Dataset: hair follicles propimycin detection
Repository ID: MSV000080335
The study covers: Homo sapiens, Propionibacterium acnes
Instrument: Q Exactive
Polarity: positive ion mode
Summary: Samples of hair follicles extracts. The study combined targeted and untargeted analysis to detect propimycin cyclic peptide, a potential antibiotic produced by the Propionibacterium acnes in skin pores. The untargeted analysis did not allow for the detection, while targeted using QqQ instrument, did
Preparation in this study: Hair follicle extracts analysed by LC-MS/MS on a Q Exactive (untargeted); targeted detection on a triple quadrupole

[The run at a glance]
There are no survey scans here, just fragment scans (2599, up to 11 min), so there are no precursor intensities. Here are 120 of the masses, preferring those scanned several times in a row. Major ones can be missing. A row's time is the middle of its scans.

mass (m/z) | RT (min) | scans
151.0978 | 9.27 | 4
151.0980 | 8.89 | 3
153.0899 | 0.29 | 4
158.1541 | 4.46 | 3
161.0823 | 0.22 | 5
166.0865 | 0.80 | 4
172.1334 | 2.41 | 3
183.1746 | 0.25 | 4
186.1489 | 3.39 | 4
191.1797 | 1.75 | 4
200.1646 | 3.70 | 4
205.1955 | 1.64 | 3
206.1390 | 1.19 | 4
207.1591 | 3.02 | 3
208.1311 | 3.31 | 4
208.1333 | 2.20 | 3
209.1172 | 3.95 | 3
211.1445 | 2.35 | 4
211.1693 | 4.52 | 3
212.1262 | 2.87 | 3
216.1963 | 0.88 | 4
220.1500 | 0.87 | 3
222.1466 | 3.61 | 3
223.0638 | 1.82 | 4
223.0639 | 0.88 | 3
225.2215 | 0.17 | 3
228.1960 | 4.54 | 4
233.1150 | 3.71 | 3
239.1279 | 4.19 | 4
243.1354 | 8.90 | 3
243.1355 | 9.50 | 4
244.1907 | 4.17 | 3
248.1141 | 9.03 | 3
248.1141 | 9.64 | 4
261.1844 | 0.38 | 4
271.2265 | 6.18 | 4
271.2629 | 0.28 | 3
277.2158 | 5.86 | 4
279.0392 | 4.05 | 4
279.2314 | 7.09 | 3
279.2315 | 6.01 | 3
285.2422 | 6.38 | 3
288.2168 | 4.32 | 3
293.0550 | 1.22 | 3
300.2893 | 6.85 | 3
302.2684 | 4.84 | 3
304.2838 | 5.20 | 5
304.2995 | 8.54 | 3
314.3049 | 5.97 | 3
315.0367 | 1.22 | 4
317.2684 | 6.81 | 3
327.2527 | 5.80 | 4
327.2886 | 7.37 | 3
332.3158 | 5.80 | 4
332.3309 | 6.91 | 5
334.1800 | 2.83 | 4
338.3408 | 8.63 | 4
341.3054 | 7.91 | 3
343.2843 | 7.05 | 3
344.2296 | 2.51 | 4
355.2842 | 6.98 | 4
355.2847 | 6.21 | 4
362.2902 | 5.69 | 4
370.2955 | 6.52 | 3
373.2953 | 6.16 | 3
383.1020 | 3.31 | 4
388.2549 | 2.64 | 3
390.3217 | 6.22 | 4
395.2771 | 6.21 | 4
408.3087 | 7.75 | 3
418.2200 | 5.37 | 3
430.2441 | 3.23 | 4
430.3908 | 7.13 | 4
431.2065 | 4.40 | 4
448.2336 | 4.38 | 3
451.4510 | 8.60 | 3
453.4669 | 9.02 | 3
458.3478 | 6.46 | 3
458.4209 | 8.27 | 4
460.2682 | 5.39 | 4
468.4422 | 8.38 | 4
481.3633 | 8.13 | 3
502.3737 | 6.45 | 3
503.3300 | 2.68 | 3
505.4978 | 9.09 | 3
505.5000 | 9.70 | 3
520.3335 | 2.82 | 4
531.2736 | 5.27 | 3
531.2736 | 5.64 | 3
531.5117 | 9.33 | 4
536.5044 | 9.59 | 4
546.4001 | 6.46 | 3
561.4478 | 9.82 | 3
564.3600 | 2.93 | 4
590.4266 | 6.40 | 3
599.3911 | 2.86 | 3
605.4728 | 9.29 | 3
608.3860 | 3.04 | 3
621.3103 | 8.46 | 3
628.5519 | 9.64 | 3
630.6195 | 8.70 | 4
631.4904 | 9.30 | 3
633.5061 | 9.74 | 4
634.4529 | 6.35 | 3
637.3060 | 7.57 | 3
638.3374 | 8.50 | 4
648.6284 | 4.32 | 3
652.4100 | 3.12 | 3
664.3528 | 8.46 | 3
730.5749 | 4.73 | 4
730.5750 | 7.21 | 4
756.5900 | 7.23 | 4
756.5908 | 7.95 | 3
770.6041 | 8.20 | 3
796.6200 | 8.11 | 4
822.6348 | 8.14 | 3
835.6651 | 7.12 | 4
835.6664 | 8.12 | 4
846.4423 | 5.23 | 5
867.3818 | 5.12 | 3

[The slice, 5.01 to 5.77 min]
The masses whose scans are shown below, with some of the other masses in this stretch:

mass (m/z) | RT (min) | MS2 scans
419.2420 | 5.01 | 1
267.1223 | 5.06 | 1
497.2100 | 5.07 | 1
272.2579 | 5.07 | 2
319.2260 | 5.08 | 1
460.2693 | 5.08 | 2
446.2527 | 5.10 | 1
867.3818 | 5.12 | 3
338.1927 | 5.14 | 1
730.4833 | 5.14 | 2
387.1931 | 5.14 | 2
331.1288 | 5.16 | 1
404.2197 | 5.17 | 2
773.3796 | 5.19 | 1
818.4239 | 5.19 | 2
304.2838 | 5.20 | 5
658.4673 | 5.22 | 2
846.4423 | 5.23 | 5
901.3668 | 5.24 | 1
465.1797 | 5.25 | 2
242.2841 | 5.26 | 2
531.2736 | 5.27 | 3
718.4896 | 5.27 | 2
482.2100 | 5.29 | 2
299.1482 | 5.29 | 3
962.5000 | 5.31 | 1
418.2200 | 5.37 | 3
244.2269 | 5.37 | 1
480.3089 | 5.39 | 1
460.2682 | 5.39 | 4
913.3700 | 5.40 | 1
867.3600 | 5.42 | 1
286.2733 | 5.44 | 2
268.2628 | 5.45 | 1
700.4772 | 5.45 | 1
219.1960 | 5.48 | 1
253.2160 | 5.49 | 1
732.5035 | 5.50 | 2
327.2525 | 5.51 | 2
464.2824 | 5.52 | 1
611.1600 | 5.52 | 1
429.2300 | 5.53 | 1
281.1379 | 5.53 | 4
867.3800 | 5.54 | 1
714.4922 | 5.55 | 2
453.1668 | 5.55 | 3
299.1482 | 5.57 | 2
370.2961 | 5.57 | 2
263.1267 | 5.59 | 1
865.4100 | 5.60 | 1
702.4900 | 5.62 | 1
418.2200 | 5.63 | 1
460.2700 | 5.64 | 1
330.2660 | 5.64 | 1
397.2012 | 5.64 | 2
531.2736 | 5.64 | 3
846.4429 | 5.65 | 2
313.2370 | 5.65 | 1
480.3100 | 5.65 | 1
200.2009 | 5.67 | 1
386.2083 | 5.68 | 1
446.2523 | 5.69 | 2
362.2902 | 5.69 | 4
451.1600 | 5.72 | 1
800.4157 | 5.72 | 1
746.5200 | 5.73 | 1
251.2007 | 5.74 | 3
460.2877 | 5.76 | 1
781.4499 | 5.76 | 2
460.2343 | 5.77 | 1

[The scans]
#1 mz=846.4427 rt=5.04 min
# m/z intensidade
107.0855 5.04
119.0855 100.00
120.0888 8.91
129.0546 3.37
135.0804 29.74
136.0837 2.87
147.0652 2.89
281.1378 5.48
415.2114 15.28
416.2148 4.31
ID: Tentative composition C48H64NO12+. Another ion of the same compound would help confirm this.
Peak formulas, by exact mass:
107.0855 C8H11+
119.0855 C9H11+
135.0804 C9H11O+
281.1378 C15H21O5+
415.2114 C24H31O6+

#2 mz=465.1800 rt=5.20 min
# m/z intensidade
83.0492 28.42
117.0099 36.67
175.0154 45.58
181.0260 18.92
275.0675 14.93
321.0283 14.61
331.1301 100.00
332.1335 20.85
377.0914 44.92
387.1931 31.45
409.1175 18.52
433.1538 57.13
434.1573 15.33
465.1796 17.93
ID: Tentative composition C20H35O8P2+. Another ion of the same compound would help confirm this.
Peak formulas, by exact mass:
83.0492 C5H7O+
175.0154 C6H8O4P+
181.0260 C5H10O5P+
321.0283 C11H15O7P2+ (loss of C9H20O)
377.0914 C15H23O7P2+ (loss of C5H12O)
409.1175 C16H27O8P2+ (loss of C4H8)
433.1538 C19H31O7P2+ (loss of CH4O)
465.1796 C20H35O8P2+ precursor

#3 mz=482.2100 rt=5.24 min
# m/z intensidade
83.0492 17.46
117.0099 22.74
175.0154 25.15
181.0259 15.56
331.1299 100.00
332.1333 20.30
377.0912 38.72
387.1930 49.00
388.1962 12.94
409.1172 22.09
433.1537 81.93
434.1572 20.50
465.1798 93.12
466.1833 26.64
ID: Tentative composition C20H38NO8P2+.

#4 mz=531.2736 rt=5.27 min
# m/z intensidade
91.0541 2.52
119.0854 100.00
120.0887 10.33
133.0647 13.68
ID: By mass alone: 119.0854 C9H11+. Formula candidates: C25H43N2O8S+, score 0.09.

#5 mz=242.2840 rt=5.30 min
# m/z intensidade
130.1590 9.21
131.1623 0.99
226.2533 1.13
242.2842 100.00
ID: Ion formula C16H36N+; adduct and structure open.
Peak formulas, by exact mass:
130.1590 C8H20N+ (loss of C8H16)
226.2533 C15H32N+ (loss of CH4)
242.2842 C16H36N+ precursor

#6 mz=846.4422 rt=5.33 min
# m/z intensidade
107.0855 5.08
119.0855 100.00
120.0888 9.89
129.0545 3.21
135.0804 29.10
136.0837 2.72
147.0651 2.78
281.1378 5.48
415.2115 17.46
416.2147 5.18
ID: By mass alone: 119.0855 C9H11+, 107.0855 C8H11+.

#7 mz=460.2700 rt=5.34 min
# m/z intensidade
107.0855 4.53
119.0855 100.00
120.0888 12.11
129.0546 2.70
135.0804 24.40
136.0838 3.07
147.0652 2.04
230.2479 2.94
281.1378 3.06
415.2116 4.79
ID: By mass alone: 119.0855 C9H11+. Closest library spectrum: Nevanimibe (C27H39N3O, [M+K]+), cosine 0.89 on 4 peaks; too weak to name it.

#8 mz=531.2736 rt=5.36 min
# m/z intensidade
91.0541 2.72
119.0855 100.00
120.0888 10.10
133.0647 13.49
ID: By mass alone: 119.0855 C9H11+. Formula candidates: C25H43N2O8S+, score 0.09.

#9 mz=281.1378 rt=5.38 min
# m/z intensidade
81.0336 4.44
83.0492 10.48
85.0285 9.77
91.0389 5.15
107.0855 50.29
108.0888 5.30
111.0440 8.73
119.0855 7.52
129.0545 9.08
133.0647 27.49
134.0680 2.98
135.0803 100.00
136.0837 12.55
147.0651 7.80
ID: Ion formula C15H21O5+; adduct and structure open.
Peak formulas, by exact mass:
81.0336 C5H5O+
83.0492 C5H7O+ (loss of C10H14O4)
85.0285 C4H5O2+ (loss of C11H16O3)
91.0389 C3H7O3+ (loss of C12H14O2)
107.0855 C8H11+ (loss of C7H10O5)
111.0440 C6H7O2+ (loss of C9H14O3)
119.0855 C9H11+ (loss of C6H10O5)
129.0545 C6H9O3+ (loss of C9H12O2)
133.0647 C9H9O+ (loss of C6H12O4)
135.0803 C9H11O+ (loss of C6H10O4)
147.0651 C6H11O4+ (loss of C9H10O)
Chance of each structure for C15H22O6 [M+H-H2O]+:
Cc1ccc(C2OC(CO)C(O)C(C(O)CO)O2)cc1C 0.09
Cc1ccc(C2OCC(O)C(C(O)C(O)CO)O2)c(C)c1 0.05
other 0.86

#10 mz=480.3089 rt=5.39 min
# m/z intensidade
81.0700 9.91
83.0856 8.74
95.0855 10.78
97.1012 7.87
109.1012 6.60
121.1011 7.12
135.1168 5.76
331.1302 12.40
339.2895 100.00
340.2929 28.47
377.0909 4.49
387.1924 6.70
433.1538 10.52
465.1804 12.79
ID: Lipid: LPE 18:1 (C23H46NO7P, [M+H]+).
Peak formulas, by exact mass:
81.0700 C6H9+
83.0856 C6H11+
95.0855 C7H11+
97.1012 C7H13+
109.1012 C8H13+
339.2895 C21H39O3+ (loss of C2H8NO4P)

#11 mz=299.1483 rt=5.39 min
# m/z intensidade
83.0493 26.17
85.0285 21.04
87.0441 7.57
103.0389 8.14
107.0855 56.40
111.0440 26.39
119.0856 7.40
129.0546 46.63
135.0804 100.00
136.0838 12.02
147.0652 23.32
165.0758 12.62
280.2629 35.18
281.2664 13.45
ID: Ion C15H23O6+, likely [M+H]+ of C15H22O6; structure open. A better scan would help confirm this.
Peak formulas, by exact mass:
83.0493 C5H7O+
85.0285 C4H5O2+
87.0441 C4H7O2+
103.0389 C4H7O3+ (loss of C11H16O3)
107.0855 C8H11+ (loss of C7H12O6)
111.0440 C6H7O2+ (loss of C9H16O4)
119.0856 C9H11+ (loss of C6H12O6)
129.0546 C6H9O3+ (loss of C9H14O3)
135.0804 C9H11O+ (loss of C6H12O5)
147.0652 C6H11O4+ (loss of C9H12O2)
165.0758 C6H13O5+ (loss of C9H10O)
Chance of each structure for C15H22O6 [M+H]+:
Cc1ccc(C2OCC(O)C(C(O)C(O)CO)O2)cc1C 0.14
Cc1ccc(C2OC(CO)C(O)C(C(O)CO)O2)cc1C 0.07
Cc1ccc(C2OCC(O)C(C(O)C(O)CO)O2)c(C)c1 0.05
other 0.74

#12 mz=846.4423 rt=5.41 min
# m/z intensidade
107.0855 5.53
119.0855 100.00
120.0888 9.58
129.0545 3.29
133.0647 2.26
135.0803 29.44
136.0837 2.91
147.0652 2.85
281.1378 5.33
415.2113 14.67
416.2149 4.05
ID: Tentative composition C48H64NO12+. Another ion of the same compound would help confirm this.
Peak formulas, by exact mass:
107.0855 C8H11+
119.0855 C9H11+
135.0803 C9H11O+
281.1378 C15H21O5+
415.2113 C24H31O6+

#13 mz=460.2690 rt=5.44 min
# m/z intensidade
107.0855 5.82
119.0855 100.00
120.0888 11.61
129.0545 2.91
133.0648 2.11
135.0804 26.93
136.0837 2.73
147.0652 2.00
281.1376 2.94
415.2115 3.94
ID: By mass alone: 119.0855 C9H11+, 107.0855 C8H11+. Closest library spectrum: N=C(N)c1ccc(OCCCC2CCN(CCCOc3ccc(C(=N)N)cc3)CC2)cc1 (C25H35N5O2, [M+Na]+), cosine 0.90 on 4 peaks; too weak to name it.

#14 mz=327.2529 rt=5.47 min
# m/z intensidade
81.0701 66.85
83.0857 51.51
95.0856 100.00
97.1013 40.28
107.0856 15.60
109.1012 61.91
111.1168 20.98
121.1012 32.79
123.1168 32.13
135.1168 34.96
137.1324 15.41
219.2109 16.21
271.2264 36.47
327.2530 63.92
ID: Ion formula C19H35O4+; adduct and structure open.
Peak formulas, by exact mass:
81.0701 C6H9+
83.0857 C6H11+
95.0856 C7H11+
97.1013 C7H13+
107.0856 C8H11+
109.1012 C8H13+
111.1168 C8H15+
137.1324 C10H17+ (loss of C9H18O4)
219.2109 C16H27+ (loss of C3H8O4)
271.2264 C16H31O3+ (loss of C3H4O)
327.2530 C19H35O4+ precursor

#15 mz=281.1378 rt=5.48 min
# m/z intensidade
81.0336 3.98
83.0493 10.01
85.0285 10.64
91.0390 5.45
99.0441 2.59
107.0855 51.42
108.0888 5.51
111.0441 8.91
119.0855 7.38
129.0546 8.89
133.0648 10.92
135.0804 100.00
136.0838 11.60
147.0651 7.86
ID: Ion formula C15H21O5+; adduct and structure open.
Peak formulas, by exact mass:
83.0493 C5H7O+ (loss of C10H14O4)
85.0285 C4H5O2+ (loss of C11H16O3)
91.0390 C3H7O3+ (loss of C12H14O2)
107.0855 C8H11+ (loss of C7H10O5)
111.0441 C6H7O2+ (loss of C9H14O3)
119.0855 C9H11+ (loss of C6H10O5)
129.0546 C6H9O3+ (loss of C9H12O2)
133.0648 C9H9O+ (loss of C6H12O4)
135.0804 C9H11O+ (loss of C6H10O4)
147.0651 C6H11O4+ (loss of C9H10O)
Chance of each structure for C15H22O6 [M+H-H2O]+:
Cc1ccc(C2OC(CO)C(O)C(C(O)CO)O2)cc1C 0.09
Cc1ccc(C2OCC(O)C(C(O)C(O)CO)O2)c(C)c1 0.05
other 0.86

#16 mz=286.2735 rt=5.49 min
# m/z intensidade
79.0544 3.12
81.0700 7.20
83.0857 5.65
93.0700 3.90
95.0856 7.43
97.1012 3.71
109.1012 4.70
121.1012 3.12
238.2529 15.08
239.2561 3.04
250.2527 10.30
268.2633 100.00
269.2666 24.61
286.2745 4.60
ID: Ion C17H36NO2+, likely [M+H]+ of C17H35NO2; structure open.
Peak formulas, by exact mass:
81.0700 C6H9+
83.0857 C6H11+
95.0856 C7H11+
109.1012 C8H13+
238.2529 C16H32N+ (loss of CH4O2)
250.2527 C17H32N+ (loss of 2 H2O)
268.2633 C17H34NO+ (loss of H2O)
286.2745 C17H36NO2+ precursor

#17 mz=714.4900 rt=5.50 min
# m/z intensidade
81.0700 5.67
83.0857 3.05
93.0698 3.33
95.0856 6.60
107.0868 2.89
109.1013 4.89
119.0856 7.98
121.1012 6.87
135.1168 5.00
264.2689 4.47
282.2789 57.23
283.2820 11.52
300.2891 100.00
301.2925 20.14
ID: By mass alone: 119.0856 C9H11+, 95.0856 C7H11+, 81.0700 C6H9+.

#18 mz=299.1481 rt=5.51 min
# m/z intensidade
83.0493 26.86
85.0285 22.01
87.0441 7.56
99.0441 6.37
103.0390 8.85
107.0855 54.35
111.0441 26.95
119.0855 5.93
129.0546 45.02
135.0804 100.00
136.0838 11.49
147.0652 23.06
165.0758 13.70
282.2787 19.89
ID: Ion C15H23O6+, likely [M+H]+ of C15H22O6; structure open.
Peak formulas, by exact mass:
83.0493 C5H7O+
85.0285 C4H5O2+
87.0441 C4H7O2+
99.0441 C5H7O2+
103.0390 C4H7O3+ (loss of C11H16O3)
107.0855 C8H11+ (loss of C7H12O6)
111.0441 C6H7O2+ (loss of C9H16O4)
119.0855 C9H11+ (loss of C6H12O6)
129.0546 C6H9O3+ (loss of C9H14O3)
135.0804 C9H11O+ (loss of C6H12O5)
147.0652 C6H11O4+ (loss of C9H12O2)
165.0758 C6H13O5+ (loss of C9H10O)
Chance of each structure for C15H22O6 [M+H]+:
Cc1ccc(C2OCC(O)C(C(O)C(O)CO)O2)cc1C 0.09
Cc1ccc(C2OC(CO)C(O)C(C(O)CO)O2)cc1C 0.08
Cc1ccc(C2OCC(O)C(C(O)C(O)CO)O2)c(C)c1 0.06
other 0.77

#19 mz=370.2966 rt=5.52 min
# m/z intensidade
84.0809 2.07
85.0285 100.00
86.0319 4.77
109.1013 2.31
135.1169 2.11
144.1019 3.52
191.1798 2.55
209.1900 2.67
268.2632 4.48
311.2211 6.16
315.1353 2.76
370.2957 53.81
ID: [M+H]+ of CAR 14:1, C21H39NO4 (rule-based lipid annotation). The chain is known only by its carbons and double bonds.
Peak formulas, by exact mass:
85.0285 C4H5O2+
268.2632 C17H34NO+ (loss of C4H6O3)
311.2211 C18H31O4+ (loss of C3H9N)
370.2957 C21H40NO4+ precursor

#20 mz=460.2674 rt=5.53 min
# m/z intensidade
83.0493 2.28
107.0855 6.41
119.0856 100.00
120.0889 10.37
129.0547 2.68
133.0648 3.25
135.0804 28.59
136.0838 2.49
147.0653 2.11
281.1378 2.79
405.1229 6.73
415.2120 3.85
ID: By mass alone: 119.0856 C9H11+, 107.0855 C8H11+. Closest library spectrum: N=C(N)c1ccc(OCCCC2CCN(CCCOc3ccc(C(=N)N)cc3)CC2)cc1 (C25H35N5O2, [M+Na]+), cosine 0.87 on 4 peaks; too weak to name it.

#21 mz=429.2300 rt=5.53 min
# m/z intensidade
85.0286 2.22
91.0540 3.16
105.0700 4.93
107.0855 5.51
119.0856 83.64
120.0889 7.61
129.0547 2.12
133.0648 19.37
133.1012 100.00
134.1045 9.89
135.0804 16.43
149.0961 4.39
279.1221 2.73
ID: Tentative composition C25H33O6+. A better scan would help confirm this.
Peak formulas, by exact mass:
105.0700 C8H9+
107.0855 C8H11+
119.0856 C9H11+
133.0648 C9H9O+
133.1012 C10H13+
135.0804 C9H11O+
149.0961 C10H13O+

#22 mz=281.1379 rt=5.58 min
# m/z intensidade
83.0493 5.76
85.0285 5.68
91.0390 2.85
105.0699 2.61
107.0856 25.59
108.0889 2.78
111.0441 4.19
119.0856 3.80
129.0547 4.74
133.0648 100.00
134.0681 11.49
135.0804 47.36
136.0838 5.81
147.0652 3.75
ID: Ion formula C15H21O5+; adduct and structure open.
Peak formulas, by exact mass:
83.0493 C5H7O+ (loss of C10H14O4)
85.0285 C4H5O2+ (loss of C11H16O3)
107.0856 C8H11+ (loss of C7H10O5)
111.0441 C6H7O2+ (loss of C9H14O3)
129.0547 C6H9O3+ (loss of C9H12O2)
133.0648 C9H9O+ (loss of C6H12O4)
135.0804 C9H11O+ (loss of C6H10O4)

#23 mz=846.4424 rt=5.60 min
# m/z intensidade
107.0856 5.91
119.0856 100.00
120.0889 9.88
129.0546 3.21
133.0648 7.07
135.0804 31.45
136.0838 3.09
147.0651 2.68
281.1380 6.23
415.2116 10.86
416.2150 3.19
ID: Tentatively Eplerenone, COC(=O)C1CC2=CC(=O)CCC2(C)C23OC2CC2(C)C(CCC24CCC(=O)O4)C13 (C24H30O6, [2M+NH4]+). Another ion of the same compound would help confirm this.
Peak formulas, by exact mass:
107.0856 C8H11+
119.0856 C9H11+
133.0648 C9H9O+
135.0804 C9H11O+
281.1380 C15H21O5+
415.2116 C24H31O6+

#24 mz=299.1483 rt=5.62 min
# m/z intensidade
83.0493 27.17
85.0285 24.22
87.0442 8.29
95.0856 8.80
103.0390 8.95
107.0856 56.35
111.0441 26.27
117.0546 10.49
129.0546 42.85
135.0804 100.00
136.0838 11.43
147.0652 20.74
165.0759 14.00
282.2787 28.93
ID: Ion C15H23O6+, likely [M+H]+ of C15H22O6; structure open.
Peak formulas, by exact mass:
83.0493 C5H7O+
85.0285 C4H5O2+
87.0442 C4H7O2+
95.0856 C7H11+
103.0390 C4H7O3+ (loss of C11H16O3)
107.0856 C8H11+ (loss of C7H12O6)
111.0441 C6H7O2+ (loss of C9H16O4)
117.0546 C5H9O3+ (loss of C10H14O3)
129.0546 C6H9O3+ (loss of C9H14O3)
135.0804 C9H11O+ (loss of C6H12O5)
147.0652 C6H11O4+ (loss of C9H12O2)
165.0759 C6H13O5+ (loss of C9H10O)
Chance of each structure for C15H22O6 [M+H]+:
Cc1ccc(C2OCC(O)C(C(O)C(O)CO)O2)cc1C 0.09
Cc1ccc(C2OC(CO)C(O)C(C(O)CO)O2)cc1C 0.08
Cc1ccc(C2OCC(O)C(C(O)C(O)CO)O2)c(C)c1 0.06
other 0.77

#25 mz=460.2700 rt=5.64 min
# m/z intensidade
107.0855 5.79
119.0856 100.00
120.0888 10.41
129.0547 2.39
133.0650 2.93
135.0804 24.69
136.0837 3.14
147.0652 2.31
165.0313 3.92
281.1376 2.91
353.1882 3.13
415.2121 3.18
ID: By mass alone: 119.0856 C9H11+, 107.0855 C8H11+. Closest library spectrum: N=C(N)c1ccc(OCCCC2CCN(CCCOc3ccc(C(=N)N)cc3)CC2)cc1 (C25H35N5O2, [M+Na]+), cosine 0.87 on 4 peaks; too weak to name it.

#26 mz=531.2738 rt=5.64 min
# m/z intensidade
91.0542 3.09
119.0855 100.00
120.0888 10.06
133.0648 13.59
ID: By mass alone: 119.0855 C9H11+. Formula candidates: C25H43N2O8S+, score 0.09.

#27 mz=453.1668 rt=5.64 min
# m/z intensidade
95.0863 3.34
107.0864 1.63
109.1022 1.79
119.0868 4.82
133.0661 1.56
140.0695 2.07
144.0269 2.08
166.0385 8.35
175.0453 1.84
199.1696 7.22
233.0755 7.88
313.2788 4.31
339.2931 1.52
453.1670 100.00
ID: By mass alone: 109.1022 C8H13+, 107.0864 C8H11+, 95.0863 C7H11+.

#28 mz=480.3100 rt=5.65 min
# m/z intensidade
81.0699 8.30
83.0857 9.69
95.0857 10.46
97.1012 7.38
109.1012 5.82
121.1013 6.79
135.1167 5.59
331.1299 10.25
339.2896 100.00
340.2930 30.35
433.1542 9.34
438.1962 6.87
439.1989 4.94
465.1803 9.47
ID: lysophosphatidylethanolamine; LPE 18:1; C23H46NO7P; [M+H]+. Double-bond position and branching are not determined.
Peak formulas, by exact mass:
81.0699 C6H9+
83.0857 C6H11+
95.0857 C7H11+
97.1012 C7H13+
109.1012 C8H13+
339.2896 C21H39O3+ (loss of C2H8NO4P)

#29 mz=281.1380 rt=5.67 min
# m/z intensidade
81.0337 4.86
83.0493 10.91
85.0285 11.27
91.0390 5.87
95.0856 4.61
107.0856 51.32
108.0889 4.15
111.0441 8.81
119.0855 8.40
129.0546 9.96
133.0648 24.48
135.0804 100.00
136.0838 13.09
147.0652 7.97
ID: Ion formula C15H21O5+; adduct and structure open.
Peak formulas, by exact mass:
81.0337 C5H5O+
83.0493 C5H7O+ (loss of C10H14O4)
85.0285 C4H5O2+ (loss of C11H16O3)
91.0390 C3H7O3+ (loss of C12H14O2)
95.0856 C7H11+ (loss of C8H10O5)
107.0856 C8H11+ (loss of C7H10O5)
111.0441 C6H7O2+ (loss of C9H14O3)
119.0855 C9H11+ (loss of C6H10O5)
129.0546 C6H9O3+ (loss of C9H12O2)
133.0648 C9H9O+ (loss of C6H12O4)
135.0804 C9H11O+ (loss of C6H10O4)
147.0652 C6H11O4+ (loss of C9H10O)
Chance of each structure for C15H22O6 [M+H-H2O]+:
Cc1ccc(C2OC(CO)C(O)C(C(O)CO)O2)cc1C 0.09
Cc1ccc(C2OCC(O)C(C(O)C(O)CO)O2)c(C)c1 0.05
other 0.86

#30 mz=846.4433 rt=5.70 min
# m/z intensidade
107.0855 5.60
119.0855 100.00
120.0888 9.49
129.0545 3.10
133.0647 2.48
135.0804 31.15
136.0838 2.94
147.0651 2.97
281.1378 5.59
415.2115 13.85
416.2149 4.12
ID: Tentative composition C48H64NO12+. Another ion of the same compound would help confirm this.
Peak formulas, by exact mass:
107.0855 C8H11+
119.0855 C9H11+
135.0804 C9H11O+
281.1378 C15H21O5+
415.2115 C24H31O6+

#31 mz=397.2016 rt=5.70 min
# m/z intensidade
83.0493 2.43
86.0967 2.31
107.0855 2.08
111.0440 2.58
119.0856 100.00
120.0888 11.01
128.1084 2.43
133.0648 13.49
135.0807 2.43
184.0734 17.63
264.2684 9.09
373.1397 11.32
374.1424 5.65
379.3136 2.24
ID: Appears at about the same time as scan 23, and together they fit one molecule, C24H30O6, as [2M+NH4]+ there and [M+H-H2O]+ here. So this ion is probably C24H29O5+.
Peak formulas, by exact mass:
119.0856 C9H11+
133.0648 C9H9O+
Chance of each structure for C24H30O6 [M+H-H2O]+:
Dimethyldibenzylidene sorbitol, Cc1ccc(C2OC3COC(c4ccc(C)c(C)c4)OC3C(C(O)CO)O2)cc1C 0.21
Cc1ccc(C)c(C2OC3COC(c4cc(C)ccc4C)OC3C(C(O)CO)O2)c1 0.07
other 0.72

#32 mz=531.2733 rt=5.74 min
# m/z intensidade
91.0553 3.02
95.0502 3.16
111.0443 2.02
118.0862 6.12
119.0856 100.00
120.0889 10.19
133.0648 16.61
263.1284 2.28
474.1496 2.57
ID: By mass alone: 119.0856 C9H11+, 118.0862 C5H12NO2+.

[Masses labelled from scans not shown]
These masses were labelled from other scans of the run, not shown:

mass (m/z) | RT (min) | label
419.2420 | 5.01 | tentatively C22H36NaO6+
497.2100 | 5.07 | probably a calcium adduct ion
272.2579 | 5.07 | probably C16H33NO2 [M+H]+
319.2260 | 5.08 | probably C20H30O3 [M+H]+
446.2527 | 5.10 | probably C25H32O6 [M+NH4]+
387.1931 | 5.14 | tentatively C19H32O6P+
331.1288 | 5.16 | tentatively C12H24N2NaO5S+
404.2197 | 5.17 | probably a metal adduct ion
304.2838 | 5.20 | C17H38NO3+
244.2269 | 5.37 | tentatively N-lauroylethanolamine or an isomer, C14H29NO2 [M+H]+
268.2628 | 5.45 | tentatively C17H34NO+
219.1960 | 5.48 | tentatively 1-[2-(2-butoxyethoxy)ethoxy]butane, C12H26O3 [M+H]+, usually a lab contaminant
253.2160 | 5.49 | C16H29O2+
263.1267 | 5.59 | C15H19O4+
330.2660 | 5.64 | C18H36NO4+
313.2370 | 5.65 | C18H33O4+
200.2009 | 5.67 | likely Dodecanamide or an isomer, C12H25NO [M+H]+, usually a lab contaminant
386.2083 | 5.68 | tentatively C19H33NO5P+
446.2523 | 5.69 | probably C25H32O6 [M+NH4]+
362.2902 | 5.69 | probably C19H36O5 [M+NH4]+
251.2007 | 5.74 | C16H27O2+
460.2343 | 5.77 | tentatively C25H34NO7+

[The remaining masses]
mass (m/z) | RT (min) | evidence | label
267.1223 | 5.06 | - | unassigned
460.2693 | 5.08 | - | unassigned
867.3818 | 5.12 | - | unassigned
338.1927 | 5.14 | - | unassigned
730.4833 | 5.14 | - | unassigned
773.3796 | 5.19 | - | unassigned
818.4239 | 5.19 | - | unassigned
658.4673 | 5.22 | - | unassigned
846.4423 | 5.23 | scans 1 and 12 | tentatively C48H64NO12+
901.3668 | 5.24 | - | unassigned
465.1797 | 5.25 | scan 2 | tentatively C20H35O8P2+
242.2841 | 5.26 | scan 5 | C16H36N+
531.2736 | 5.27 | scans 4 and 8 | unassigned
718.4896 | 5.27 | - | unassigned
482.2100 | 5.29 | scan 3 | tentatively C20H38NO8P2+
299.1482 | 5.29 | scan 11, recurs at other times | probably C15H22O6 [M+H]+ (perhaps background, or a peak's tail)
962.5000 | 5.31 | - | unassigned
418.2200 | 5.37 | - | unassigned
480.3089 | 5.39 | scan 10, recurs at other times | LPE 18:1, C23H46NO7P [M+H]+ (perhaps background, or a peak's tail)
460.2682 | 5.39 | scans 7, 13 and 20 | unassigned
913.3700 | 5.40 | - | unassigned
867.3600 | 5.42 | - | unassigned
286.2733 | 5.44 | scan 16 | probably C17H35NO2 [M+H]+
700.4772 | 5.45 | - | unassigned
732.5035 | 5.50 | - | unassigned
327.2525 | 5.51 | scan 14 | C19H35O4+
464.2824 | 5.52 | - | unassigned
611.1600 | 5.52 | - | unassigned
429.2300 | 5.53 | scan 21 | tentatively C25H33O6+
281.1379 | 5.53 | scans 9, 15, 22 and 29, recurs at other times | C15H21O5+ (perhaps background, or a peak's tail)
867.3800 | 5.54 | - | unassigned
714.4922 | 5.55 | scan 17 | unassigned
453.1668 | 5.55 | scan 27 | unassigned
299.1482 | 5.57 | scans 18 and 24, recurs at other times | probably C15H22O6 [M+H]+ (perhaps background, or a peak's tail)
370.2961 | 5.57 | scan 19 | CAR 14:1, C21H39NO4 [M+H]+
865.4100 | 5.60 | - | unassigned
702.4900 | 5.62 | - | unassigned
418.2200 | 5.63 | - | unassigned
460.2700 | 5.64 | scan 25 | unassigned
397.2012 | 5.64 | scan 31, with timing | probably [M+H-H2O]+ of the molecule that gives 846.4429 (tentatively Eplerenone)
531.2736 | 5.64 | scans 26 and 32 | unassigned
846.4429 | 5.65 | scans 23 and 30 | tentatively Eplerenone, C24H30O6 [2M+NH4]+
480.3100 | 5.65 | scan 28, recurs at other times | LPE 18:1, C23H46NO7P [M+H]+ (perhaps background, or a peak's tail)
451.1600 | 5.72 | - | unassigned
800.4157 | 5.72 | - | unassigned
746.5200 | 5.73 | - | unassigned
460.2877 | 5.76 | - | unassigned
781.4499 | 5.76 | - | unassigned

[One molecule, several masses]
- At 5.65 min, 2 masses probably come from one molecule, tentatively Eplerenone (C24H30O6): 846.4429 [2M+NH4]+ and 397.2012 [M+H-H2O]+.